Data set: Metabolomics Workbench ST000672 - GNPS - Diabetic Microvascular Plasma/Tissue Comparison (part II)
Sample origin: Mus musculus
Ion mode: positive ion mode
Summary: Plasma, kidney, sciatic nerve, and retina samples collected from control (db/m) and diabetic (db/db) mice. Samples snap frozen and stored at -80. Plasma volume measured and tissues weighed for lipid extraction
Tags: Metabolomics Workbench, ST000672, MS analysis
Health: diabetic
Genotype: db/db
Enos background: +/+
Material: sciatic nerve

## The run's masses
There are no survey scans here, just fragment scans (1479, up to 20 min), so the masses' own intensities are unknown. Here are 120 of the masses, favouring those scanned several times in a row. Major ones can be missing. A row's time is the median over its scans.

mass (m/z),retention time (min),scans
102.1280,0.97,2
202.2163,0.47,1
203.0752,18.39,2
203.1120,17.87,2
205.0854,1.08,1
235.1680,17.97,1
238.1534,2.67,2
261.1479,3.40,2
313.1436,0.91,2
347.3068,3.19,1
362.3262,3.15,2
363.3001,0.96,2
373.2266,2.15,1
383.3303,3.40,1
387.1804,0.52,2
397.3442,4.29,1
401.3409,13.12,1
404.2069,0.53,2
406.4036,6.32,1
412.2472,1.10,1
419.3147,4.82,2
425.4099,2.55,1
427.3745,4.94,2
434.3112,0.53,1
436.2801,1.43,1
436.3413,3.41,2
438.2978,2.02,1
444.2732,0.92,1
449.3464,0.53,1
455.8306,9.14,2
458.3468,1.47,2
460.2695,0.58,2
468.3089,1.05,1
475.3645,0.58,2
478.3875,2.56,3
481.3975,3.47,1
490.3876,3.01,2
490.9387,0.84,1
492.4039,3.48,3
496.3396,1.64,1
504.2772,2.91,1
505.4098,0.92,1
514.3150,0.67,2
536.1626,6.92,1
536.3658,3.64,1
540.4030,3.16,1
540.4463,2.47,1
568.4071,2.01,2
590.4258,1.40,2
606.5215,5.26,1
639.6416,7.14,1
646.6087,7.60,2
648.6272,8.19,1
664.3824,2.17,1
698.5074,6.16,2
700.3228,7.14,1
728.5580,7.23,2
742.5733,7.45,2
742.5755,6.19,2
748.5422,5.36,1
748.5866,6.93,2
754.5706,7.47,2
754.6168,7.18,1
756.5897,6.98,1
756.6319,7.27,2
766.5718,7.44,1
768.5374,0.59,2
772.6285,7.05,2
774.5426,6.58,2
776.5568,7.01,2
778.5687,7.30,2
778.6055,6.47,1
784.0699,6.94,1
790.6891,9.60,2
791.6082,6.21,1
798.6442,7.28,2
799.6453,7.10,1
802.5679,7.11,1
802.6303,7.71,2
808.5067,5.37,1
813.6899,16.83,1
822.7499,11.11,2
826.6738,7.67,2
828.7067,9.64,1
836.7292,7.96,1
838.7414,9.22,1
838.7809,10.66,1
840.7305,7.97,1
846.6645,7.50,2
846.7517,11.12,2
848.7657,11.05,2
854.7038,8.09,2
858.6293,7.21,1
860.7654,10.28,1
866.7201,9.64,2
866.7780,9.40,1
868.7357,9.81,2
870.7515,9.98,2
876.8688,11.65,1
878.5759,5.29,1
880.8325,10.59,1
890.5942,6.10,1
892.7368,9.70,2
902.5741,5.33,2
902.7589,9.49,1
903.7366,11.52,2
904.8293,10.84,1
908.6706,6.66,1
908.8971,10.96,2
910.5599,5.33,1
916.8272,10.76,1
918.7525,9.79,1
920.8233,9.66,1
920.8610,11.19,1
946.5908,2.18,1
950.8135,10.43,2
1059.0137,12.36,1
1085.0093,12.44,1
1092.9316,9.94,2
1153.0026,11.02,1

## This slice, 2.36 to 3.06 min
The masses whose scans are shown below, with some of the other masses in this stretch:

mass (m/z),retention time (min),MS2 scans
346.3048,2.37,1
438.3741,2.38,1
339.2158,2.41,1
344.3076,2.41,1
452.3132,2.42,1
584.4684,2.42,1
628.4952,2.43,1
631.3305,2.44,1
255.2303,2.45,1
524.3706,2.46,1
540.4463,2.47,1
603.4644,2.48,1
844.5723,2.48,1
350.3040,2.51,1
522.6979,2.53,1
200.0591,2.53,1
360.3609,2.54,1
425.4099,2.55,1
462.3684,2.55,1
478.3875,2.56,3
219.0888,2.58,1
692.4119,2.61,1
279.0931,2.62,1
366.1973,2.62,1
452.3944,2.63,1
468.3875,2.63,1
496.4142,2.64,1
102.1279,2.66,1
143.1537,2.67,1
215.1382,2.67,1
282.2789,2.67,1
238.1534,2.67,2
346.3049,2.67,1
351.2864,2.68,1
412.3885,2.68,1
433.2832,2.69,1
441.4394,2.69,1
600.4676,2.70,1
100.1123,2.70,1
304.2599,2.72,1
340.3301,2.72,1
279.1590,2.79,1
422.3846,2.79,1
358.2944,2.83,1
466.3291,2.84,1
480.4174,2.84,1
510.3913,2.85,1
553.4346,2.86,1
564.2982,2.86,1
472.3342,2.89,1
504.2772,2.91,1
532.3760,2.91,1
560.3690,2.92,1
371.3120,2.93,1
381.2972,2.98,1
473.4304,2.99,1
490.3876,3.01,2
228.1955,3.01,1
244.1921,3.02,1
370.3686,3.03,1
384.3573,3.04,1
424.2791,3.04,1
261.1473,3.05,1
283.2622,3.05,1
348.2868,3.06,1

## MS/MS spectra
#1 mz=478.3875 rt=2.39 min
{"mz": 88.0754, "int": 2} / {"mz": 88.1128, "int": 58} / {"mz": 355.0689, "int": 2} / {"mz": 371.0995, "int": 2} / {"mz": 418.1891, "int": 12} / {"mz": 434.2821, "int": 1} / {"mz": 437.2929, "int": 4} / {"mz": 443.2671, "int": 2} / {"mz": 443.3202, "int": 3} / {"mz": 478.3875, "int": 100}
Ion formula C29H52NO4+; adduct and structure open. This scan alone may not settle the call.
Assigned peaks:
- 88.1128 C5H14N+
- 478.3875 C29H52NO4+ (precursor)

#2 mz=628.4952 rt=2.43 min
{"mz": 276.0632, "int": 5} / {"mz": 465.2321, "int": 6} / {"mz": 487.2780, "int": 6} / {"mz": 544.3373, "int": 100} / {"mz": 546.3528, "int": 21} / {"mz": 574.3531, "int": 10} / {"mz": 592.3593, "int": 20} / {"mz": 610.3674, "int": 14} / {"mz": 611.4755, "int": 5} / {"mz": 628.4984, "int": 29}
Best ion formula, uncertain: C32H70NO10+. This scan alone may not settle the call. Some main peaks are unassigned, so the spectrum may be mixed.

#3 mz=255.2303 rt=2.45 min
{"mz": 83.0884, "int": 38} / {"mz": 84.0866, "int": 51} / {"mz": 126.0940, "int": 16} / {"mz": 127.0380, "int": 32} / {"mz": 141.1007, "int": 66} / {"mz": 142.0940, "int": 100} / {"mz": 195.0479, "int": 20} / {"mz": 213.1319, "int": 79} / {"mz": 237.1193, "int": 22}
Best ion formula, uncertain: C16H31O2+. This scan alone may not settle the call.

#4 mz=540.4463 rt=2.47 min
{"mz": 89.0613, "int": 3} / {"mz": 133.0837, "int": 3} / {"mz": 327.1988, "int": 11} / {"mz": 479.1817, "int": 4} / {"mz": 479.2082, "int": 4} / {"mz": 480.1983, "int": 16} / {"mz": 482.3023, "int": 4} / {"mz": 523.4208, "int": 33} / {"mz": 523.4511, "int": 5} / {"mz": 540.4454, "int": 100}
Best ion formula, uncertain: C28H62NO8+. This scan alone may not settle the call.

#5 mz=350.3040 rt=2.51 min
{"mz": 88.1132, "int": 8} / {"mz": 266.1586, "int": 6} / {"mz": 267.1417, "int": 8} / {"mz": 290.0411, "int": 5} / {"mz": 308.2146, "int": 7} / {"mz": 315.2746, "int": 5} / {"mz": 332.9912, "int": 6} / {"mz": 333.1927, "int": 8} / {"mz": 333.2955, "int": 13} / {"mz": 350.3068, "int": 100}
Best ion formula, uncertain: C22H40NO2+.

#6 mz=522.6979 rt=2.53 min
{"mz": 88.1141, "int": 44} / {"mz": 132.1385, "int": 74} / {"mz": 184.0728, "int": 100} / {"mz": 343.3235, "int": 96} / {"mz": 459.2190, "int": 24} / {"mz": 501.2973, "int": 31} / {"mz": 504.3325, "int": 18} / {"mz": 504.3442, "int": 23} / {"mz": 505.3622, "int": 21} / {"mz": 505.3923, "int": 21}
By mass alone: 132.1385 C7H18NO+.

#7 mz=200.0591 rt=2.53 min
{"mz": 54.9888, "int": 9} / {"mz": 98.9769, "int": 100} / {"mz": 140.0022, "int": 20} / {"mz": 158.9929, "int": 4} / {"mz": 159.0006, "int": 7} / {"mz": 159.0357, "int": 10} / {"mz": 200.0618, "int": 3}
Reads as calcium adduct ion (CaC7H14NO3+).

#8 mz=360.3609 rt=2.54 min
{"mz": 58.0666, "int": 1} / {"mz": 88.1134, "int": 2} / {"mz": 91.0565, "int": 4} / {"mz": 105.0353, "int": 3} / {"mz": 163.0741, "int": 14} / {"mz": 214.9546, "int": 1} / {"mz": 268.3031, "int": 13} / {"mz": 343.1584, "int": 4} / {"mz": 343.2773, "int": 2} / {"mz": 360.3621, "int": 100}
Best ion formula, uncertain: C25H46N+. The call may need more than this one scan.

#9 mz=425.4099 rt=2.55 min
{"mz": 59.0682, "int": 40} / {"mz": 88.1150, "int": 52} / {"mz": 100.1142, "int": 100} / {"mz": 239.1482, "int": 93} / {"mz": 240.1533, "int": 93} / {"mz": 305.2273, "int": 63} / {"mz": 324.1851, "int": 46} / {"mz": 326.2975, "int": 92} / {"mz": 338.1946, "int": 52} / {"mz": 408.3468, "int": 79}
Unassigned.

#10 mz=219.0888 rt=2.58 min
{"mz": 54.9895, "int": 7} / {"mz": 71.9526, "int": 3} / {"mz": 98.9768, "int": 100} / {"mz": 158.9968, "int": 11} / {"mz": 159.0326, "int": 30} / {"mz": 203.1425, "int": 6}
Likely metal adduct ion.

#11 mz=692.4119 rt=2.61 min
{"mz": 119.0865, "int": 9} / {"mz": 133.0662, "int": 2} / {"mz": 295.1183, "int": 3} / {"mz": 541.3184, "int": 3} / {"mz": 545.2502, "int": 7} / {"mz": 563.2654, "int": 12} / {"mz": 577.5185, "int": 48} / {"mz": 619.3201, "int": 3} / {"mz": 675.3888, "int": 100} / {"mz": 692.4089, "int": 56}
Neutral losses: NH3 to 675.3888. By mass alone: 119.0865 C9H11+.

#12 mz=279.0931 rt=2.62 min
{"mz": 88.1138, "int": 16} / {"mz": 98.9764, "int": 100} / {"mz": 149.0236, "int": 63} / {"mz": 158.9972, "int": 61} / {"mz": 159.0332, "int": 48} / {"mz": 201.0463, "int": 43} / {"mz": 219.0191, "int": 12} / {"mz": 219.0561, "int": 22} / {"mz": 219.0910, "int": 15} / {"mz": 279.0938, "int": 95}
Ion formula C18H16OP+; adduct and structure open. Some main peaks are unassigned, so the spectrum may be mixed.

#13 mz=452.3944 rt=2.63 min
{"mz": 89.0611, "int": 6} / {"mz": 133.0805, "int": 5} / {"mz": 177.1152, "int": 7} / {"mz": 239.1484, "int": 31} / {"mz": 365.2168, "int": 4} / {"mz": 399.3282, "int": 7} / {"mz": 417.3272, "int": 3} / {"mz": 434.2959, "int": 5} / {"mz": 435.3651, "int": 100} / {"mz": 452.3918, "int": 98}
Ion formula C24H54NO6+; adduct and structure open. This scan alone may not settle the call.

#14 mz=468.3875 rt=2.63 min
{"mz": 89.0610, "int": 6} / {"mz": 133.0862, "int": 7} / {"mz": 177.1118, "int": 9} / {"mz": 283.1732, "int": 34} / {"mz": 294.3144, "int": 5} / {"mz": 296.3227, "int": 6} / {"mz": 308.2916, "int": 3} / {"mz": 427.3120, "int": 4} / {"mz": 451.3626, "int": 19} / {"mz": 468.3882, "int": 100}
Best ion formula, uncertain: C24H54NO7+. This scan alone may not settle the call.

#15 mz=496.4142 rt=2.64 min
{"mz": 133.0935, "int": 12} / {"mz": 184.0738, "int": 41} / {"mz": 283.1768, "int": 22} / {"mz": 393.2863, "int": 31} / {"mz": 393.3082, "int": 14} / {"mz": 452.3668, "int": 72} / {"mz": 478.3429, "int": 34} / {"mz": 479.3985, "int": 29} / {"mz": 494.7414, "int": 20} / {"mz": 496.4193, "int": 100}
No annotation.

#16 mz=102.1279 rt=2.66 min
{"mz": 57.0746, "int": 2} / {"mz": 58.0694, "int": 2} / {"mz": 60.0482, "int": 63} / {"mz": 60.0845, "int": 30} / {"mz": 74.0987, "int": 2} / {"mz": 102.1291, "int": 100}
Best ion formula, uncertain: C6H16N+.

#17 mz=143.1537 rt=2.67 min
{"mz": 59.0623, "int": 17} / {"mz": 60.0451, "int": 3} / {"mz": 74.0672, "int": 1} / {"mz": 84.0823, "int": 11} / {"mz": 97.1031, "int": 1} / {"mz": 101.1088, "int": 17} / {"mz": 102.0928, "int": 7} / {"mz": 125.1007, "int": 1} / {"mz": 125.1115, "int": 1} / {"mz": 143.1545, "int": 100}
Best ion formula, uncertain: C8H19N2+. This scan alone may not settle the call.

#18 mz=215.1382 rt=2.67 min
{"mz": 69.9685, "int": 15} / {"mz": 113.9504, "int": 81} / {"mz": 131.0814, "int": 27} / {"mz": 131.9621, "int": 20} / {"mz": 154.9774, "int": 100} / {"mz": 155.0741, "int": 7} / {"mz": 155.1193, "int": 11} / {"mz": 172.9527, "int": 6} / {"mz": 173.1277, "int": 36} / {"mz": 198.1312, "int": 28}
Neutral losses: C2H2O to 173.1277. By mass alone: 131.0814 C5H11N2O2+.

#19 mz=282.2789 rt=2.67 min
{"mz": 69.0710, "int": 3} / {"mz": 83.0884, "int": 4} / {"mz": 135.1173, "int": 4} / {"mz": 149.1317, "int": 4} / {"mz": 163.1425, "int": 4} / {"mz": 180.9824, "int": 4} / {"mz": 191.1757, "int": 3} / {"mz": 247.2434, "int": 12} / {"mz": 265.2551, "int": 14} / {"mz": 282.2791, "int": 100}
Ion formula C18H36NO+; adduct and structure open.

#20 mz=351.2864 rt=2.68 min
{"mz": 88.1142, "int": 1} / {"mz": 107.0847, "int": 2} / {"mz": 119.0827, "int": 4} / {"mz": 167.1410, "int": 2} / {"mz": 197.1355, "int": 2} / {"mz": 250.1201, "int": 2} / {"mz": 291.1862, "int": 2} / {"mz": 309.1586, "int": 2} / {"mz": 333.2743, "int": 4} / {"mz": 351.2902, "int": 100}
Best ion formula, uncertain: C22H39O3+. This scan alone may not settle the call.

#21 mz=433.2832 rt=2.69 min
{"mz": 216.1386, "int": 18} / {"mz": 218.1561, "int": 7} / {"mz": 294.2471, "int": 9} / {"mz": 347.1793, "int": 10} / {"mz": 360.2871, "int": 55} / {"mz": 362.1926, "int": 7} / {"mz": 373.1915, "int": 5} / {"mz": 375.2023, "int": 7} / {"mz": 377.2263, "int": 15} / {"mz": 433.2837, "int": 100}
Best ion formula, uncertain: C28H37N2O2+.

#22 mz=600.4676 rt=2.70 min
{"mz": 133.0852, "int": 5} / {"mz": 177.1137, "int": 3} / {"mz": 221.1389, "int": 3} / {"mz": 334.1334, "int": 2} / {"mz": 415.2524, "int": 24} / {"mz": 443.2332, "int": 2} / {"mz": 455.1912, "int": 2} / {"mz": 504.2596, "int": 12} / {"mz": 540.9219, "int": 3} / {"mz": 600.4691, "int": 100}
[M+NH4]+ of C30H62O10; a weak lead is Polidocanol, CCCCCCCCCCCCOCCOCCOCCOCCOCCOCCOCCOCCOCCO or something close to it. Class: Organooxygen compounds.
Assigned peaks:
- 133.0852 C6H13O3+
- 221.1389 C10H21O5+
- 415.2524 C18H39O10+
- 600.4691 C30H66NO10+ (precursor)

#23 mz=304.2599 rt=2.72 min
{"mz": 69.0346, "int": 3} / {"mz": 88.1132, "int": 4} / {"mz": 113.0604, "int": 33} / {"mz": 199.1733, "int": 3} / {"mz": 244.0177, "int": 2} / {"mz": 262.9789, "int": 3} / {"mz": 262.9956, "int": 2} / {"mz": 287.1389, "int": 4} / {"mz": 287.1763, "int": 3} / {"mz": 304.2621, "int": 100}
Ion formula C18H35NNaO+; adduct and structure open. Another ion of the same compound would help confirm this.

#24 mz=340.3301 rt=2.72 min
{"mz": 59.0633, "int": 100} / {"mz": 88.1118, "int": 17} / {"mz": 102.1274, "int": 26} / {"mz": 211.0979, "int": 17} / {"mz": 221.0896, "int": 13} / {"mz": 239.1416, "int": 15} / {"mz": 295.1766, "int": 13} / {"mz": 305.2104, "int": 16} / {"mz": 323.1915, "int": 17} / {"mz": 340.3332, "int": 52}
By mass alone: 102.1274 C6H16N+, 88.1118 C5H14N+.

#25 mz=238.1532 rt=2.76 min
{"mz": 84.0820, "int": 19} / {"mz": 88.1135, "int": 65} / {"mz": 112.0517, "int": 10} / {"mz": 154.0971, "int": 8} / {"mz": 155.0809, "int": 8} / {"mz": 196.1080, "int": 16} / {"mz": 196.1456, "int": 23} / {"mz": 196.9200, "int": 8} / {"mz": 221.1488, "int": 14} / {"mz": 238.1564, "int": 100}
Neutral losses: C3H6 to 196.1080. By mass alone: 154.0971 C7H12N3O+, 84.0820 C5H10N+. Commonly read as 84.0820 (lysine or pipecolate immonium), though other structures fit.

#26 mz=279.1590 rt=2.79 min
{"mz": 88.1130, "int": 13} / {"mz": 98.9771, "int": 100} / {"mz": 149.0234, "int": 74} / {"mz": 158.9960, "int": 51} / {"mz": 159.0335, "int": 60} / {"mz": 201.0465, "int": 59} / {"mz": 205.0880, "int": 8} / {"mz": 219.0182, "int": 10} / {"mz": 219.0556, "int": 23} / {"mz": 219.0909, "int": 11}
Reads as calcium adduct ion (CaC10H27N2O4+).

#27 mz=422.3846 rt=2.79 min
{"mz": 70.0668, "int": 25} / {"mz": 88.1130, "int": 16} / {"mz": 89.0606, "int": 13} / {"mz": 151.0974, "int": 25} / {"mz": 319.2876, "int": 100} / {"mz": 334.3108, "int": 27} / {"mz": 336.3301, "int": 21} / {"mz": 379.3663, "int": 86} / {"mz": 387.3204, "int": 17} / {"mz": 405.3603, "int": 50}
Neutral losses: NH3 to 405.3603. By mass alone: 89.0606 C4H9O2+, 88.1130 C5H14N+.

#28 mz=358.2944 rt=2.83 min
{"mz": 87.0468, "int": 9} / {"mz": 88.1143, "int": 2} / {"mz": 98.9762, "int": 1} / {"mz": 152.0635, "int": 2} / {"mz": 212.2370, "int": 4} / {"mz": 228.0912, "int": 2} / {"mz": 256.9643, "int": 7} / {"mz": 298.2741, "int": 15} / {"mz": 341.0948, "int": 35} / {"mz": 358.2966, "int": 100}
Best ion formula, uncertain: C20H40NO4+.

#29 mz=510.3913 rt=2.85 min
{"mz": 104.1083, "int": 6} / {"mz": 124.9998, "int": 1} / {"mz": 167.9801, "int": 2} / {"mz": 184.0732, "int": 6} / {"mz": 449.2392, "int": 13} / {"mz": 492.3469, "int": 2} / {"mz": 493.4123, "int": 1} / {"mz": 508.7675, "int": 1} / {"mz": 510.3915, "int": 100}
Ion formula C26H57NO6P+; adduct and structure open.

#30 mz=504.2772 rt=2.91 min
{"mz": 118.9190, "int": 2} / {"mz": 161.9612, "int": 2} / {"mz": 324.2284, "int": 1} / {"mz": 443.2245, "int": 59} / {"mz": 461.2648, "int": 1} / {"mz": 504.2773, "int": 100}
Ranked ion formulas (unconfirmed): C28H42NO5S+ 0.16.

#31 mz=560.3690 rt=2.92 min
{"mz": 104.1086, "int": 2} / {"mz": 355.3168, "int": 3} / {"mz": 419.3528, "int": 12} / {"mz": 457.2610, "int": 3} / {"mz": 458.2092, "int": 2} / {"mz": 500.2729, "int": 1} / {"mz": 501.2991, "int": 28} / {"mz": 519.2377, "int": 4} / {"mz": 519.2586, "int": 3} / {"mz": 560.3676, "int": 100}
Ion C27H56NNaO7P+, likely [M+Na]+ of C27H56NO7P; structure open. This scan alone may not settle the call.
Assigned peaks:
- 501.2991 C24H47NaO7P+
- 560.3676 C27H56NNaO7P+ (precursor)

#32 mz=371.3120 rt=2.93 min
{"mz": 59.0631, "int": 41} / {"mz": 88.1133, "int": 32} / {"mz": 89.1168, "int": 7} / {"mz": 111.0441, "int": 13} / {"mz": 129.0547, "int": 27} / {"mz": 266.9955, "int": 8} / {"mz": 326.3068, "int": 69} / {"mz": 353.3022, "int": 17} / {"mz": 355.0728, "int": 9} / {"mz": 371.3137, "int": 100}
Best ion formula, uncertain: C22H43O4+. Another ion of the same compound would help confirm this.

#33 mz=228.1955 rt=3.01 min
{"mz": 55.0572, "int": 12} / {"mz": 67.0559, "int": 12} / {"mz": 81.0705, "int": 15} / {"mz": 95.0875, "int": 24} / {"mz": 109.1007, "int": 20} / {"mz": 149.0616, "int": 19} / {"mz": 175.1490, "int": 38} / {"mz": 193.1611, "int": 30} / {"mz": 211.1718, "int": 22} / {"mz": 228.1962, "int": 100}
Ion formula C13H26NO2+; adduct and structure open. This scan alone may not settle the call.

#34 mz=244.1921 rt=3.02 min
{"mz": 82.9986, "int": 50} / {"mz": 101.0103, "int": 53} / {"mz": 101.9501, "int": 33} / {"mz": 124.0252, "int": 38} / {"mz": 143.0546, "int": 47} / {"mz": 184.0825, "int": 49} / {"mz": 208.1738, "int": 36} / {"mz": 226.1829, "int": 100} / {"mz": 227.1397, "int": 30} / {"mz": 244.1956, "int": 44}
Neutral losses: H2O to 226.1829.

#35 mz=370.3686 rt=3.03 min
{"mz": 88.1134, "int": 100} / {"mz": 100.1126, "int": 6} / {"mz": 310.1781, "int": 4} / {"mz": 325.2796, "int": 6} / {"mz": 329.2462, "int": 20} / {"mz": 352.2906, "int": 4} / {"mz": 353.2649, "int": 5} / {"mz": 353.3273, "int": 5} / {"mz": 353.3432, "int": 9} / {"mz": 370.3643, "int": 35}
Best ion formula, uncertain: C23H48NO2+. This scan alone may not settle the call.

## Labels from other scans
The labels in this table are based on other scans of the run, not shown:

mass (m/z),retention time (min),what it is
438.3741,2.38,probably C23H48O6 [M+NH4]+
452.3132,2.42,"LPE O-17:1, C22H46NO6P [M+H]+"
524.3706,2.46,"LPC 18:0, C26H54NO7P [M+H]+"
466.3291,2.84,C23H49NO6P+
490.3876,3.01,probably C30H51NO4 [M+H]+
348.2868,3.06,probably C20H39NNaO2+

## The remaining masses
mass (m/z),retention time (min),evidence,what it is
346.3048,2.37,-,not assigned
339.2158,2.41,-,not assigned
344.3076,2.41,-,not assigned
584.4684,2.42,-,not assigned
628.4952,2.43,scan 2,tentatively C32H70NO10+ (the spectrum may be mixed)
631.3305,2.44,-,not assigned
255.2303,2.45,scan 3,tentatively C16H31O2+
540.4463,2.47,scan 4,tentatively C28H62NO8+
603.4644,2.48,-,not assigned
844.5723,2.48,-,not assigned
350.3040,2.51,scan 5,tentatively C22H40NO2+
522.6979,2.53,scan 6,not assigned
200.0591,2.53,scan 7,probably a calcium adduct ion
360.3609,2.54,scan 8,tentatively C25H46N+
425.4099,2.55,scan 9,not assigned
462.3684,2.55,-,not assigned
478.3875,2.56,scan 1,probably C29H52NO4+
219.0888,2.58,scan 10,probably a metal adduct ion
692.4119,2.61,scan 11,not assigned
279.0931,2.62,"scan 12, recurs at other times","probably C18H16OP+ (the spectrum may be mixed) (perhaps background, or a peak's tail)"
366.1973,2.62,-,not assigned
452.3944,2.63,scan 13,probably C24H54NO6+
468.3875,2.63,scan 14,tentatively C24H54NO7+
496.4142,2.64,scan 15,not assigned
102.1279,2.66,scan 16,tentatively C6H16N+
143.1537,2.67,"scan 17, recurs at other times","tentatively C8H19N2+ (perhaps background, or a peak's tail)"
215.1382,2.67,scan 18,not assigned
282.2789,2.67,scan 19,probably C18H36NO+
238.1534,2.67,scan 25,not assigned
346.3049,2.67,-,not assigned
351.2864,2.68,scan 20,tentatively C22H39O3+
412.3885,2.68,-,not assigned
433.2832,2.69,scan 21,tentatively C28H37N2O2+
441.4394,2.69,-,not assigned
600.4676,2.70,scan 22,"tentatively Polidocanol or an isomer, C30H62O10 [M+NH4]+, usually a lab contaminant"
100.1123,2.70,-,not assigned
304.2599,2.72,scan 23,probably C18H35NNaO+
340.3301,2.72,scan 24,not assigned
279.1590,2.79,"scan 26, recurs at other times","probably a calcium adduct ion (perhaps background, or a peak's tail)"
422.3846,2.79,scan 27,not assigned
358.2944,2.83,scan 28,tentatively C20H40NO4+
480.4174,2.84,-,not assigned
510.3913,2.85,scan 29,probably C26H57NO6P+
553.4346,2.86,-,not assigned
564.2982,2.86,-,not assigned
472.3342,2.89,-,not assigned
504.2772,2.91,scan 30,not assigned
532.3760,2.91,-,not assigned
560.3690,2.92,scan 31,probably C27H56NO7P [M+Na]+
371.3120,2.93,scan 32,tentatively C22H43O4+
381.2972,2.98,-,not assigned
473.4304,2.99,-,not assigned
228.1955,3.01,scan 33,probably C13H26NO2+
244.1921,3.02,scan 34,not assigned
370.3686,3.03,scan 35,tentatively C23H48NO2+
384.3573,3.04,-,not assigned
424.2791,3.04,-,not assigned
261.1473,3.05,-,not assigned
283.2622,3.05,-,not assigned